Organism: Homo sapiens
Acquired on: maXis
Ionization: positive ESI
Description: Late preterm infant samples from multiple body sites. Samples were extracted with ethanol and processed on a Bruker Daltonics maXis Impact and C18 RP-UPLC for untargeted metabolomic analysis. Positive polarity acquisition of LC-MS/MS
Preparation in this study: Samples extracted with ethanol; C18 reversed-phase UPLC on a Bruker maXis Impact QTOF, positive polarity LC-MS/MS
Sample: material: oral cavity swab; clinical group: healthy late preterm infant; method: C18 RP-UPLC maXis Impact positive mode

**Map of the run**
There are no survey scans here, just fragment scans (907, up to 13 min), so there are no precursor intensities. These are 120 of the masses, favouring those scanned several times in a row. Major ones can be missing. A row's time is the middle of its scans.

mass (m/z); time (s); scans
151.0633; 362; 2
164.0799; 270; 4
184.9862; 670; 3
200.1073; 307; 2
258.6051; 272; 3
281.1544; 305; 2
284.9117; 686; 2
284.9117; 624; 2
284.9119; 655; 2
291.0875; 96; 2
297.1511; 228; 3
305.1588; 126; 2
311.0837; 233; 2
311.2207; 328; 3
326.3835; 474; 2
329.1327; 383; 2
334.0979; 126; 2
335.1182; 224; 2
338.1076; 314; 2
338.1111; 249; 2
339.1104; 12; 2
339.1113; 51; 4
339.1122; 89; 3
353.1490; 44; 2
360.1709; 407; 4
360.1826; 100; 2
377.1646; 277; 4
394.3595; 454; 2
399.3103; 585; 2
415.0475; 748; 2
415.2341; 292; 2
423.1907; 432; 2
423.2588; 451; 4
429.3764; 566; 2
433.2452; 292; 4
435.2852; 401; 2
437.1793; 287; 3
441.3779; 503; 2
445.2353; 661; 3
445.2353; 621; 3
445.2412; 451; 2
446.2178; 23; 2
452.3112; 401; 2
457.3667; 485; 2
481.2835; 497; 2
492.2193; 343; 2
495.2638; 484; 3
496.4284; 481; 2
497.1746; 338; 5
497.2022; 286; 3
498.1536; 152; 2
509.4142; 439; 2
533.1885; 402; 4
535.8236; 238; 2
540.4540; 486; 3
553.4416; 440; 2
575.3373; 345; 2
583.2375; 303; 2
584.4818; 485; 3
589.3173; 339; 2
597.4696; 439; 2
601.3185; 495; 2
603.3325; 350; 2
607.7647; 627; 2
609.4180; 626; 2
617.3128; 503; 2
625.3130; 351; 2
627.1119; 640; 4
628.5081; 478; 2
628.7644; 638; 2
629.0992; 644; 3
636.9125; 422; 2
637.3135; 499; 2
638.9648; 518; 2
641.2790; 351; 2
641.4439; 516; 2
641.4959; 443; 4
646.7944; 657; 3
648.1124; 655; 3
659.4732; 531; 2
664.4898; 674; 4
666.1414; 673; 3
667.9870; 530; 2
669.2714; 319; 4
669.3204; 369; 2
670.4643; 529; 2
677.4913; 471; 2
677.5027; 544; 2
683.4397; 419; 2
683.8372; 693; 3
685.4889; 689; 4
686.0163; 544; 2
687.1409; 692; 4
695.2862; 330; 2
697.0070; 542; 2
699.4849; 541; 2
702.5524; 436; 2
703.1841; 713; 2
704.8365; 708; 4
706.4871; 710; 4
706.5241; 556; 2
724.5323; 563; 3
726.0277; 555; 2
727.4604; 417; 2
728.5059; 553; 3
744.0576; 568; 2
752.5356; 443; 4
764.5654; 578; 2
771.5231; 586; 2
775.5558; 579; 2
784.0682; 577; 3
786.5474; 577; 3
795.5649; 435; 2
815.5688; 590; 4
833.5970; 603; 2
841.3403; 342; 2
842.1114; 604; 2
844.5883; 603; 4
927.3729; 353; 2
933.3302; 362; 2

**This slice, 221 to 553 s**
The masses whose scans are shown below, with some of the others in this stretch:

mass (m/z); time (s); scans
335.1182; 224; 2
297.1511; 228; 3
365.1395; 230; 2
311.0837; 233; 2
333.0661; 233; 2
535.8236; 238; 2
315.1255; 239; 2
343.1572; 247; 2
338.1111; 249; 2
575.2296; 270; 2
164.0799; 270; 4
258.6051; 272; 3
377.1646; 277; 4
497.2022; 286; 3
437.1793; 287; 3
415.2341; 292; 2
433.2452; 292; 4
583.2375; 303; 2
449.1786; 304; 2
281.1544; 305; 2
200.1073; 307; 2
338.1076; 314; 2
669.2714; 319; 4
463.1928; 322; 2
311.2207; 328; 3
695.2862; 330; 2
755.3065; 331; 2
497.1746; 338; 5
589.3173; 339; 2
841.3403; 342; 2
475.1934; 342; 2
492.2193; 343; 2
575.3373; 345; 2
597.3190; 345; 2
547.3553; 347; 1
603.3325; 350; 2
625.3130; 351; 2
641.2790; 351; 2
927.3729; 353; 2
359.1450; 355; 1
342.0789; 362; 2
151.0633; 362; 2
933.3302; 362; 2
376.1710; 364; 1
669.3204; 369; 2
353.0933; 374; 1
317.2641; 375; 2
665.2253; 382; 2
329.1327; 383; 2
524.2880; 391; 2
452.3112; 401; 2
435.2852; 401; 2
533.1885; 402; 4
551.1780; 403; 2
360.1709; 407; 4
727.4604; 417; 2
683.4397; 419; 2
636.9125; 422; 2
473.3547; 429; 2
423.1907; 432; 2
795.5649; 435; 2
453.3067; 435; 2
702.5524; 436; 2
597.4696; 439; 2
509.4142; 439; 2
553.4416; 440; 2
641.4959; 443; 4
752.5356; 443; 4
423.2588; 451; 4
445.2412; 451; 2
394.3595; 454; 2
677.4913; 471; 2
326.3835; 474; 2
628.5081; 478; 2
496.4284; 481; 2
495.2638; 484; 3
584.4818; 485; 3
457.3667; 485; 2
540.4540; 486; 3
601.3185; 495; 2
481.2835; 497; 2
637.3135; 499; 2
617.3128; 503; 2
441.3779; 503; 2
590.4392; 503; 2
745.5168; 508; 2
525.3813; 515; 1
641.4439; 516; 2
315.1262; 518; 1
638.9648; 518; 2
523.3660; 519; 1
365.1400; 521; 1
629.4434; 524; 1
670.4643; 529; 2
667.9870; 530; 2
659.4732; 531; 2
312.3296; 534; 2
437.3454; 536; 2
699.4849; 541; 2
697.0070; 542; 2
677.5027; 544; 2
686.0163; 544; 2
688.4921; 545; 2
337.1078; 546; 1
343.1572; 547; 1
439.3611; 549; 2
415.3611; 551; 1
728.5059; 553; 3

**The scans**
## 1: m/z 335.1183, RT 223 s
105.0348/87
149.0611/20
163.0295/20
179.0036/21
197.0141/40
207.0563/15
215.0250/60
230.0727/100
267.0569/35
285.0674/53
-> Losses from the precursor: C5H8 to 267.0569. Formula candidates: C15H19N4O3S+ 0.43.

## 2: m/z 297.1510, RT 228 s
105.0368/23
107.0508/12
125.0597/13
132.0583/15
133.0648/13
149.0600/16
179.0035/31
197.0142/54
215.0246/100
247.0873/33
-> The ion is C19H21O3+. A better scan would help confirm this. Much of the strong signal is not assigned to this ion.

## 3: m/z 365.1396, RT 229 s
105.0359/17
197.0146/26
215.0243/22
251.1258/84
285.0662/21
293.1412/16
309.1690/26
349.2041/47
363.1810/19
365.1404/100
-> Ion formula probably C20H22NaO5+. A better scan would help confirm this.

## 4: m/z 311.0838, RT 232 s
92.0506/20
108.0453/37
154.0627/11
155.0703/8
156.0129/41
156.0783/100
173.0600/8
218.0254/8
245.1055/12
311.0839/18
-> Tentatively Sulfadimethoxine, COc1cc(NS(=O)(=O)c2ccc(N)cc2)nc(OC)n1 or a related isomer (C12H14N4O4S, [M+H]+). A better scan would help confirm this.
Peaks: 92.0506 = C6H6N+; 108.0453 = C6H6NO+; 155.0703 = C8H11O3+; 156.0129 = C6H6NO2S+; 245.1055 = C12H13N4O2+ (loss of H2O2S); 311.0839 = C12H15N4O4S+ precursor
Ranked candidates for C12H14N4O4S [M+H]+: Sulfadimethoxine, COc1cc(NS(=O)(=O)c2ccc(N)cc2)nc(OC)n1: 0.24; Sulfadoxine, COc1ncnc(NS(=O)(=O)c2ccc(N)cc2)c1OC: 0.07; sulphamoprine, COc1cc(OC)nc(NS(=O)(=O)c2ccc(N)cc2)n1: 0.03; other: 0.66

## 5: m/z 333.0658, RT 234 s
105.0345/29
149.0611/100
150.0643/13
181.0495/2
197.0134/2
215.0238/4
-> Elutes with scan 4, and the two masses fit one molecule, C12H14N4O4S, as [M+H]+ there and [M+Na]+ here. Tentatively Sulfadimethoxine, COc1cc(NS(=O)(=O)c2ccc(N)cc2)nc(OC)n1 (C12H14N4O4S, [M+Na]+). This ion alone may not settle the call.
Peaks: 105.0345 = C7H5O+; 149.0611 = C9H9O2+

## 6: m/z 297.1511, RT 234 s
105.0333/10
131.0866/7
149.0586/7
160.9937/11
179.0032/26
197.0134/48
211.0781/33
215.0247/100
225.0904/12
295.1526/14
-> The ion is C19H21O3+. A better scan would help confirm this. Much of the strong signal is not assigned to this ion.

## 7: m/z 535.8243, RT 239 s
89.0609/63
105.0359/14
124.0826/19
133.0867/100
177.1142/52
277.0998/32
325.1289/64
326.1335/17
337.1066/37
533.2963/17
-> Low-mass fragments fit 89.0609 C4H9O2+.

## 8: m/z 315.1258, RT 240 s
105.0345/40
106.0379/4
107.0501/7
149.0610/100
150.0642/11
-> [M+H]+ of C18H18O5; probably Diethylene glycol dibenzoate, O=C(OCCOCCOC(=O)c1ccccc1)c1ccccc1 or a near isomer.
Peaks: 105.0345 = C7H5O+; 107.0501 = C7H7O+; 149.0610 = C9H9O2+
Ranked candidates for C18H18O5 [M+H]+: Diethylene glycol dibenzoate, O=C(OCCOCCOC(=O)c1ccccc1)c1ccccc1: 0.48; other: 0.52

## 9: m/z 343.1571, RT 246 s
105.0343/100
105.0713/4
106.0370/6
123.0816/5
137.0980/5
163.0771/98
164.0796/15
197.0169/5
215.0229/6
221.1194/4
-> Tentatively Di(propylene glycol) dibenzoate, CC(COCC(C)OC(=O)c1ccccc1)OC(=O)c1ccccc1 (C20H22O5, [M+H]+). Class: Benzene and substituted derivatives.
Peaks: 105.0343 = C7H5O+; 123.0816 = C8H11O+; 137.0980 = C9H13O+; 163.0771 = C10H11O2+; 221.1194 = C13H17O3+
Ranked candidates for C20H22O5 [M+H]+: Di(propylene glycol) dibenzoate, CC(COCC(C)OC(=O)c1ccccc1)OC(=O)c1ccccc1: 0.59; 2-(2-benzoyloxypropoxy)propyl benzoate, CC(COC(=O)c1ccccc1)OCC(C)OC(=O)c1ccccc1: 0.11; 3-(3-benzoyloxypropoxy)propyl benzoate, O=C(OCCCOCCCOC(=O)c1ccccc1)c1ccccc1: 0.10; 2-(1-benzoyloxypropan-2-yloxy)propyl benzoate, CC(COC(=O)c1ccccc1)OC(C)COC(=O)c1ccccc1: 0.09; other: 0.11

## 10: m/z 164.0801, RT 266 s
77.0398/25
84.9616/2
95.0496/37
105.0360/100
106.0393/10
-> Ion formula probably C10H11O2+. What was isolated is the M+1 isotope of that ion.

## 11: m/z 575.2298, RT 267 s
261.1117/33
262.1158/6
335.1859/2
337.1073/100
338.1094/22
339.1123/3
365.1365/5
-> Ion formula probably C31H36NaO9+.

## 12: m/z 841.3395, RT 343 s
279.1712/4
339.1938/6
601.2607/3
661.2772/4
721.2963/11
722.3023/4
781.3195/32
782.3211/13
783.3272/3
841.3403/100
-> Losses from the precursor: C2H4O2 to 781.3195, C6H12O6 to 661.2772.

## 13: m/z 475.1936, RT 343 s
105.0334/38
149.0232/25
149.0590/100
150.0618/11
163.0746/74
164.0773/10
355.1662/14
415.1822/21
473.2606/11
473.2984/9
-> Likely formula C25H30O9 ([M+H]+, ion C25H31O9+). This ion alone may not settle the call.
Peaks: 105.0334 = C7H5O+; 149.0232 = C8H5O3+; 149.0590 = C9H9O2+; 163.0746 = C10H11O2+

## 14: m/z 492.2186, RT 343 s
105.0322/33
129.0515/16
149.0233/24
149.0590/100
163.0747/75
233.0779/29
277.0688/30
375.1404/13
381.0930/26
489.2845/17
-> Comes out with scan 13, and together they fit one molecule, C25H30O9, as [M+H]+ there and [M+NH4]+ here. So this ion is probably C25H34NO9+.
Peaks: 105.0322 = C7H5O+; 149.0233 = C8H5O3+; 149.0590 = C9H9O2+; 163.0747 = C10H11O2+; 277.0688 = C14H13O6+; 375.1404 = C20H23O7+

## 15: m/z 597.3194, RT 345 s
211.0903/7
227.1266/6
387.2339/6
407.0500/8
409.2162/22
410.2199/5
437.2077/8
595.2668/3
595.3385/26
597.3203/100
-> The ion is C29H50NaO11+. A better scan would help confirm this.

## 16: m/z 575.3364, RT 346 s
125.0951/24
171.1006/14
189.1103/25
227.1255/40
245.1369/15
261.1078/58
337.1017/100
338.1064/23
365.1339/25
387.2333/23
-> Ion formula probably C29H51O11+. Much of the strong signal is not assigned to this ion.

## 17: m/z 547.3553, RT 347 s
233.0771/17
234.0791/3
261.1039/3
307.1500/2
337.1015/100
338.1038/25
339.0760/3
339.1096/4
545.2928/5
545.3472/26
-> Ion formula probably C28H51O10+. A better scan would help confirm this. Much of the strong signal is not assigned to this ion.

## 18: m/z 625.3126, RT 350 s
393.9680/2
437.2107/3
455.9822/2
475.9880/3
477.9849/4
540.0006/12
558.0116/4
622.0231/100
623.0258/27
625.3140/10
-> Ion formula probably C30H50NaO12+. A better scan would help confirm this. Much of the strong signal is not assigned to this ion.

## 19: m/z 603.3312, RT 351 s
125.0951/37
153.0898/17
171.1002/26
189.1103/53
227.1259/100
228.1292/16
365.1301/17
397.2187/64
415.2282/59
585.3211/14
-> Ion formula probably C30H51O12+.
Peaks: 125.0951 = C8H13O+; 153.0898 = C9H13O2+; 171.1002 = C9H15O3+; 227.1259 = C12H19O4+; 397.2187 = C21H33O7+

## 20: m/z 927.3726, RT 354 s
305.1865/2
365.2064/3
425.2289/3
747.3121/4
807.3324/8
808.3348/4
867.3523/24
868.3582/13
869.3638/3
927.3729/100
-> Losses from the precursor: C2H4O2 to 867.3523, C6H12O6 to 747.3121.

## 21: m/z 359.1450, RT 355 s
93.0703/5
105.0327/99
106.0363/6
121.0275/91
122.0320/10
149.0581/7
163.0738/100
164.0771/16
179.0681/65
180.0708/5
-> Likely formula C20H22O6 ([M+H]+, ion C20H23O6+). Class: Benzene and substituted derivatives. A better scan would help confirm this.
Peaks: 93.0703 = C7H9+; 105.0327 = C7H5O+; 121.0275 = C7H5O2+

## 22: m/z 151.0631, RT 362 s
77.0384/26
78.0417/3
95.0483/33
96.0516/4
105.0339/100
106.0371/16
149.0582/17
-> Likely formula C6H6N4O ([M+H]+, ion C6H7N4O+). A better scan would help confirm this.

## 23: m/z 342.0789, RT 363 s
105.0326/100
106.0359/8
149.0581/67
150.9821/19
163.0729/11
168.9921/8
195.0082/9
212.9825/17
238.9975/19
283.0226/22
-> Not annotated.

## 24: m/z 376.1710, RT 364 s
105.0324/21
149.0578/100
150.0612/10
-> The ion is C20H26NO6+. A better scan would help confirm this. Much of the strong signal is not assigned to this ion.

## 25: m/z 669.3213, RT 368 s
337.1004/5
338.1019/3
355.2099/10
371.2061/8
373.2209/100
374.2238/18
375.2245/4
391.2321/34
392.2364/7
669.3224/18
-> Formula candidates: C37H50O9P+ 0.28.

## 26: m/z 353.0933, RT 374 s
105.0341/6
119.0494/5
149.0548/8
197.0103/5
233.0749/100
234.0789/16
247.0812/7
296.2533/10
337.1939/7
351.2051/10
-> Formula candidates: C14H17N4O5S+ 0.09.

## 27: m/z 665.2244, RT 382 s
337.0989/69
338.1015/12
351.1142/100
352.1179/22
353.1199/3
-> Formula candidates: C35H37O13+ 0.17.

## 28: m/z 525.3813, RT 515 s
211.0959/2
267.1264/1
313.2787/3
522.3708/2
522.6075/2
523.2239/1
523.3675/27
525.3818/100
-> Likely formula C28H54O7 ([M+Na]+, ion C28H54NaO7+).

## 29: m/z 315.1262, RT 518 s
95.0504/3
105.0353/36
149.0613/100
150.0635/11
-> [M+H]+ of C18H18O5; probably Diethylene glycol dibenzoate, O=C(OCCOCCOC(=O)c1ccccc1)c1ccccc1 or a near isomer.
Peaks: 105.0353 = C7H5O+; 149.0613 = C9H9O2+
Ranked candidates for C18H18O5 [M+H]+: Diethylene glycol dibenzoate, O=C(OCCOCCOC(=O)c1ccccc1)c1ccccc1: 0.45; other: 0.55

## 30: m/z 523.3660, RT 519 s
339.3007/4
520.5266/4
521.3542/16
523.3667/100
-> Ion formula probably C28H52NaO7+. A better scan would help confirm this.

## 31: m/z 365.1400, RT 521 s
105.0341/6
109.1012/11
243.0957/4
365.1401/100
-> Ion formula probably C20H22NaO5+. A better scan would help confirm this.
Peaks: 105.0341 = C7H5O+; 109.1012 = C8H13+; 365.1401 = C20H22NaO5+ precursor

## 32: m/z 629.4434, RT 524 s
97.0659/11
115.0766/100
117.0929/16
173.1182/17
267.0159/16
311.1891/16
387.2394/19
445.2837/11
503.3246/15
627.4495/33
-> Ion formula probably C36H62NaO7+. A better scan would help confirm this.
Peaks: 97.0659 = C6H9O+; 115.0766 = C6H11O2+; 117.0929 = C6H13O2+; 173.1182 = C9H17O3+; 311.1891 = C17H27O5+

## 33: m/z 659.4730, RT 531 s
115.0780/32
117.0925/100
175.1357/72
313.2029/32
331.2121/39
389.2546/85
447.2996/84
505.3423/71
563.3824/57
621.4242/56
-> No confident match or formula.

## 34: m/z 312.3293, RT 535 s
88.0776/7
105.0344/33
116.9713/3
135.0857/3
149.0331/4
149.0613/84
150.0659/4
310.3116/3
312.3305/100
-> The ion is C20H42NO+. A better scan would help confirm this.

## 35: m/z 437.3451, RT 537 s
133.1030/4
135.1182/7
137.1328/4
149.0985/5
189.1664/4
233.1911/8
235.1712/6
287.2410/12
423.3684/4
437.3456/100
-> Likely formula C30H44O2 ([M+H]+, ion C30H45O2+). A better scan would help confirm this.
Peaks: 133.1030 = C10H13+; 135.1182 = C10H15+; 137.1328 = C10H17+; 189.1664 = C14H21+; 233.1911 = C16H25O+; 235.1712 = C15H23O2+; 287.2410 = C20H31O+; 437.3456 = C30H45O2+ precursor
Ranked candidates for C30H44O2 [M+H]+: CC1CCC2(C)CCC3(C)C(=CC(=O)C4C5(C)C=CC(=O)C(C)(C)C5CCC43C)C2C1C (in silico): 0.10; CC1(C)CCC2(C)CCC3(C)C(=CC(=O)C4C5(C)C=CC(=O)C(C)(C)C5CCC43C)C2C1 (in silico): 0.09; other: 0.81

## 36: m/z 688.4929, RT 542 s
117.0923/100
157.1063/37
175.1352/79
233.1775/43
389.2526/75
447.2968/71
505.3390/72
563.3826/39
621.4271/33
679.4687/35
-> Ion formula probably C37H70NO10+. This ion alone may not settle the call.
Peaks: 117.0923 = C6H13O2+; 389.2526 = C20H37O7+; 447.2968 = C23H43O8+; 505.3390 = C26H49O9+; 563.3826 = C29H55O10+

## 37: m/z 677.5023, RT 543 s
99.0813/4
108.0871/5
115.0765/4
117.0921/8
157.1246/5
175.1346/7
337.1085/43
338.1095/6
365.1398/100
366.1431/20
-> Ion formula probably C37H70N2NaO7+. A better scan would help confirm this.

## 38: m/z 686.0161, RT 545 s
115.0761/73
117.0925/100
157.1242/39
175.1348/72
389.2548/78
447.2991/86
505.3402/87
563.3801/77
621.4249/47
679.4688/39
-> No annotation.

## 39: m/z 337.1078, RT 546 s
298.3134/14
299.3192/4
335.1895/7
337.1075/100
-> Ion formula probably C18H18NaO5+. A better scan would help confirm this.

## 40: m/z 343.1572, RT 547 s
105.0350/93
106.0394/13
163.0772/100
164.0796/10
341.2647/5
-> Tentatively Di(propylene glycol) dibenzoate, CC(COCC(C)OC(=O)c1ccccc1)OC(=O)c1ccccc1 (C20H22O5, [M+H]+).
Peaks: 105.0350 = C7H5O+; 163.0772 = C10H11O2+
Ranked candidates for C20H22O5 [M+H]+: Di(propylene glycol) dibenzoate, CC(COCC(C)OC(=O)c1ccccc1)OC(=O)c1ccccc1: 0.61; 2-(2-benzoyloxypropoxy)propyl benzoate, CC(COC(=O)c1ccccc1)OCC(C)OC(=O)c1ccccc1: 0.11; 3-(3-benzoyloxypropoxy)propyl benzoate, O=C(OCCCOCCCOC(=O)c1ccccc1)c1ccccc1: 0.10; 2-(1-benzoyloxypropan-2-yloxy)propyl benzoate, CC(COC(=O)c1ccccc1)OC(C)COC(=O)c1ccccc1: 0.09; other: 0.09

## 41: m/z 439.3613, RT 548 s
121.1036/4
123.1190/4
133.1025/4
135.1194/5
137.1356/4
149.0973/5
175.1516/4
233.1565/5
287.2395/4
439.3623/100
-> Likely formula C30H46O2 ([M+H]+, ion C30H47O2+). A better scan would help confirm this.
Peaks: 123.1190 = C9H15+; 133.1025 = C10H13+; 149.0973 = C10H13O+; 233.1565 = C15H21O2+; 287.2395 = C20H31O+; 439.3623 = C30H47O2+ precursor

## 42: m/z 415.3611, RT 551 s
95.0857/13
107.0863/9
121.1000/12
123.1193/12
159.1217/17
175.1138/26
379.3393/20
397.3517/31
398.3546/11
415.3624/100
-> Likely formula C28H46O2 ([M+H]+, ion C28H47O2+). A better scan would help confirm this.
Peaks: 95.0857 = C7H11+; 107.0863 = C8H11+; 121.1000 = C9H13+; 175.1138 = C12H15O+; 379.3393 = C28H43+ (loss of 2 H2O); 397.3517 = C28H45O+ (loss of H2O); 415.3624 = C28H47O2+ precursor
Ranked candidates for C28H46O2 [M+H]+: CC(C)C(C)CCC(C)C1CCC2C3C(C=O)=C4CC(O)CCC4(C)C3CCC12C: 0.06; 7-Ketocampesterol, CC(C)C(C)CCC(C)C1CCC2C3C(=O)C=C4CC(O)CCC4(C)C3CCC12C: 0.04; CCC(CCCC1CCC2C3C(=O)C=C4CC(O)CCC4(C)C3CCC12C)C(C)C: 0.03; CC(CCCC(C)(C)C)C1CCC2C3C(=O)C=C4CC(O)CCC4(C)C3CCC12C: 0.03; other: 0.84

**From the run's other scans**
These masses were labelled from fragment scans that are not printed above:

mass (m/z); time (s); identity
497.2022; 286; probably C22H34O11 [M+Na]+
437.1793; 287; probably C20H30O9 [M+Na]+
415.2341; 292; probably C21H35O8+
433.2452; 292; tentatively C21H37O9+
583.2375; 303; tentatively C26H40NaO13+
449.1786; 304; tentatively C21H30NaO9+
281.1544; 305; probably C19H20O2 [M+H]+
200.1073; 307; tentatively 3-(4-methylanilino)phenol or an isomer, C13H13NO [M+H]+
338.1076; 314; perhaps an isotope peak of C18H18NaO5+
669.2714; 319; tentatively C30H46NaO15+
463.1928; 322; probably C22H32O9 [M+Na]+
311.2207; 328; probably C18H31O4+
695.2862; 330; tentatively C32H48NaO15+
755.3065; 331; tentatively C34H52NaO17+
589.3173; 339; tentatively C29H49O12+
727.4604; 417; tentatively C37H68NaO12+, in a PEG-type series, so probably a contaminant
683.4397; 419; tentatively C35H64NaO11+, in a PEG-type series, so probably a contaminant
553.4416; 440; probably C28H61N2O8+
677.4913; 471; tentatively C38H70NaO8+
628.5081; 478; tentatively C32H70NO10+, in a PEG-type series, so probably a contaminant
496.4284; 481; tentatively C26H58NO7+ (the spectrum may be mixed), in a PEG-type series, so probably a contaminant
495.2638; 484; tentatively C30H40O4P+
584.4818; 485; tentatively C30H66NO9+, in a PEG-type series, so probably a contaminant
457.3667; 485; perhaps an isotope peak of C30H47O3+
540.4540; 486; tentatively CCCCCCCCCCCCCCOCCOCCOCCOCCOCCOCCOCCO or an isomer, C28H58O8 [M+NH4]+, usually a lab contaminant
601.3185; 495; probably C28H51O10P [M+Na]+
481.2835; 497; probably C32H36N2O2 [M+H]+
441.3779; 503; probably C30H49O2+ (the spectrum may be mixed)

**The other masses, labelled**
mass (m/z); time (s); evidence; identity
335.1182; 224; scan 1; unlabelled
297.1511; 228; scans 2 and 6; probably C19H21O3+ (the spectrum may be mixed)
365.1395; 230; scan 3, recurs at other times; tentatively C20H22NaO5+ (perhaps background, or a peak's tail)
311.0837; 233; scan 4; tentatively Sulfadimethoxine or an isomer, C12H14N4O4S [M+H]+, often an added standard
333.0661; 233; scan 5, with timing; probably [M+Na]+ of the molecule that gives 311.0837 (tentatively Sulfadimethoxine or an isomer), often an added standard
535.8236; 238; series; probably an ethoxylated polymer, one of a series 44.026 Da apart in neutral mass
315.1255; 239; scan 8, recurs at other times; likely Diethylene glycol dibenzoate or an isomer, C18H18O5 [M+H]+, usually a lab contaminant (perhaps background, or a peak's tail)
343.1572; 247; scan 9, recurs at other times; tentatively Di(propylene glycol) dibenzoate, C20H22O5 [M+H]+, usually a lab contaminant (perhaps background, or a peak's tail)
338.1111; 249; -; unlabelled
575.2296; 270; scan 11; tentatively C31H36NaO9+
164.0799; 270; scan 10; perhaps an isotope peak of C10H11O2+
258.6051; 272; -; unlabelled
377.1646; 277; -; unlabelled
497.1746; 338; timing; probably [M+Na]+ of the molecule that gives 475.1934 (C25H30O9)
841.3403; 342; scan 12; unlabelled
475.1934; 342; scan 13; probably C25H30O9 [M+H]+
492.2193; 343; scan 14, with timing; probably [M+NH4]+ of the molecule that gives 475.1934 (C25H30O9)
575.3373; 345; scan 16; tentatively C29H51O11+ (the spectrum may be mixed)
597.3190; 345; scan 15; probably C29H50NaO11+
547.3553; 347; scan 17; tentatively C28H51O10+ (the spectrum may be mixed)
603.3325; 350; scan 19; tentatively C30H51O12+
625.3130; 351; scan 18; tentatively C30H50NaO12+ (the spectrum may be mixed)
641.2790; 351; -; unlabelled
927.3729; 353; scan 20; unlabelled
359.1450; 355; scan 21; probably C20H22O6 [M+H]+
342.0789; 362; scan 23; unlabelled
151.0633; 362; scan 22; probably C6H6N4O [M+H]+
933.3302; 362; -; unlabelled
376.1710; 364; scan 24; probably C20H26NO6+ (the spectrum may be mixed)
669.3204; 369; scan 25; unlabelled
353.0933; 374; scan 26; unlabelled
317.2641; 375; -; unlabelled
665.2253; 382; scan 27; unlabelled
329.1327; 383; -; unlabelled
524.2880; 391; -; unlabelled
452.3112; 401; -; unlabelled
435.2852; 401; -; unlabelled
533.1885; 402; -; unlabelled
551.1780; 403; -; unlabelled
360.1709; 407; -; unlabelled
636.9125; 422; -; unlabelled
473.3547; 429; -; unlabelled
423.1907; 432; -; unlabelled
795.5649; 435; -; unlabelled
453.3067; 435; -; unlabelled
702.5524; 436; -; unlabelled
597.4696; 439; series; probably an ethoxylated polymer, one of a series 44.026 Da apart in neutral mass
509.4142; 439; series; probably an ethoxylated polymer, one of a series 44.026 Da apart in neutral mass
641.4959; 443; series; probably an ethoxylated polymer, one of a series 44.026 Da apart in neutral mass
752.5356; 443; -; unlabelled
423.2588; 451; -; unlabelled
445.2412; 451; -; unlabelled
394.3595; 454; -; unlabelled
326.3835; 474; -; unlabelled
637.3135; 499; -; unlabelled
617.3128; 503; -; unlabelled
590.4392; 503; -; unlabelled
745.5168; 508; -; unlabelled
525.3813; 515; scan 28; probably C28H54O7 [M+Na]+
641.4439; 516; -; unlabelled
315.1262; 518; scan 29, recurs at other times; likely Diethylene glycol dibenzoate or an isomer, C18H18O5 [M+H]+, usually a lab contaminant (perhaps background, or a peak's tail)
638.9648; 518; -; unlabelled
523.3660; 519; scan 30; tentatively C28H52NaO7+
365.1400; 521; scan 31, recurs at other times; tentatively C20H22NaO5+ (perhaps background, or a peak's tail)
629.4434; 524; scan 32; tentatively C36H62NaO7+
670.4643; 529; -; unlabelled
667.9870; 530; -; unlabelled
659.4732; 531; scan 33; unlabelled
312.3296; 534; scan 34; probably C20H42NO+
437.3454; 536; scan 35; probably C30H44O2 [M+H]+
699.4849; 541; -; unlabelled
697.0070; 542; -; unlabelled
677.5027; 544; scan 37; tentatively C37H70N2NaO7+
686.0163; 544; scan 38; unlabelled
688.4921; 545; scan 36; tentatively C37H70NO10+
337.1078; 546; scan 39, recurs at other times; tentatively C18H18NaO5+ (perhaps background, or a peak's tail)
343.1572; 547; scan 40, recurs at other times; tentatively Di(propylene glycol) dibenzoate, C20H22O5 [M+H]+, usually a lab contaminant (perhaps background, or a peak's tail)
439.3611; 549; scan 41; probably C30H46O2 [M+H]+
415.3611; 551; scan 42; probably C28H46O2 [M+H]+
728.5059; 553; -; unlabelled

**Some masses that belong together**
- At 233 s, 2 masses probably come from one molecule, tentatively Sulfadimethoxine or an isomer (C12H14N4O4S), often an added standard: 311.0837 [M+H]+ and 333.0661 [M+Na]+.
- At 342 s, 3 masses probably come from one molecule, C25H30O9: 475.1934 [M+H]+, 497.1746 [M+Na]+ and 492.2193 [M+NH4]+.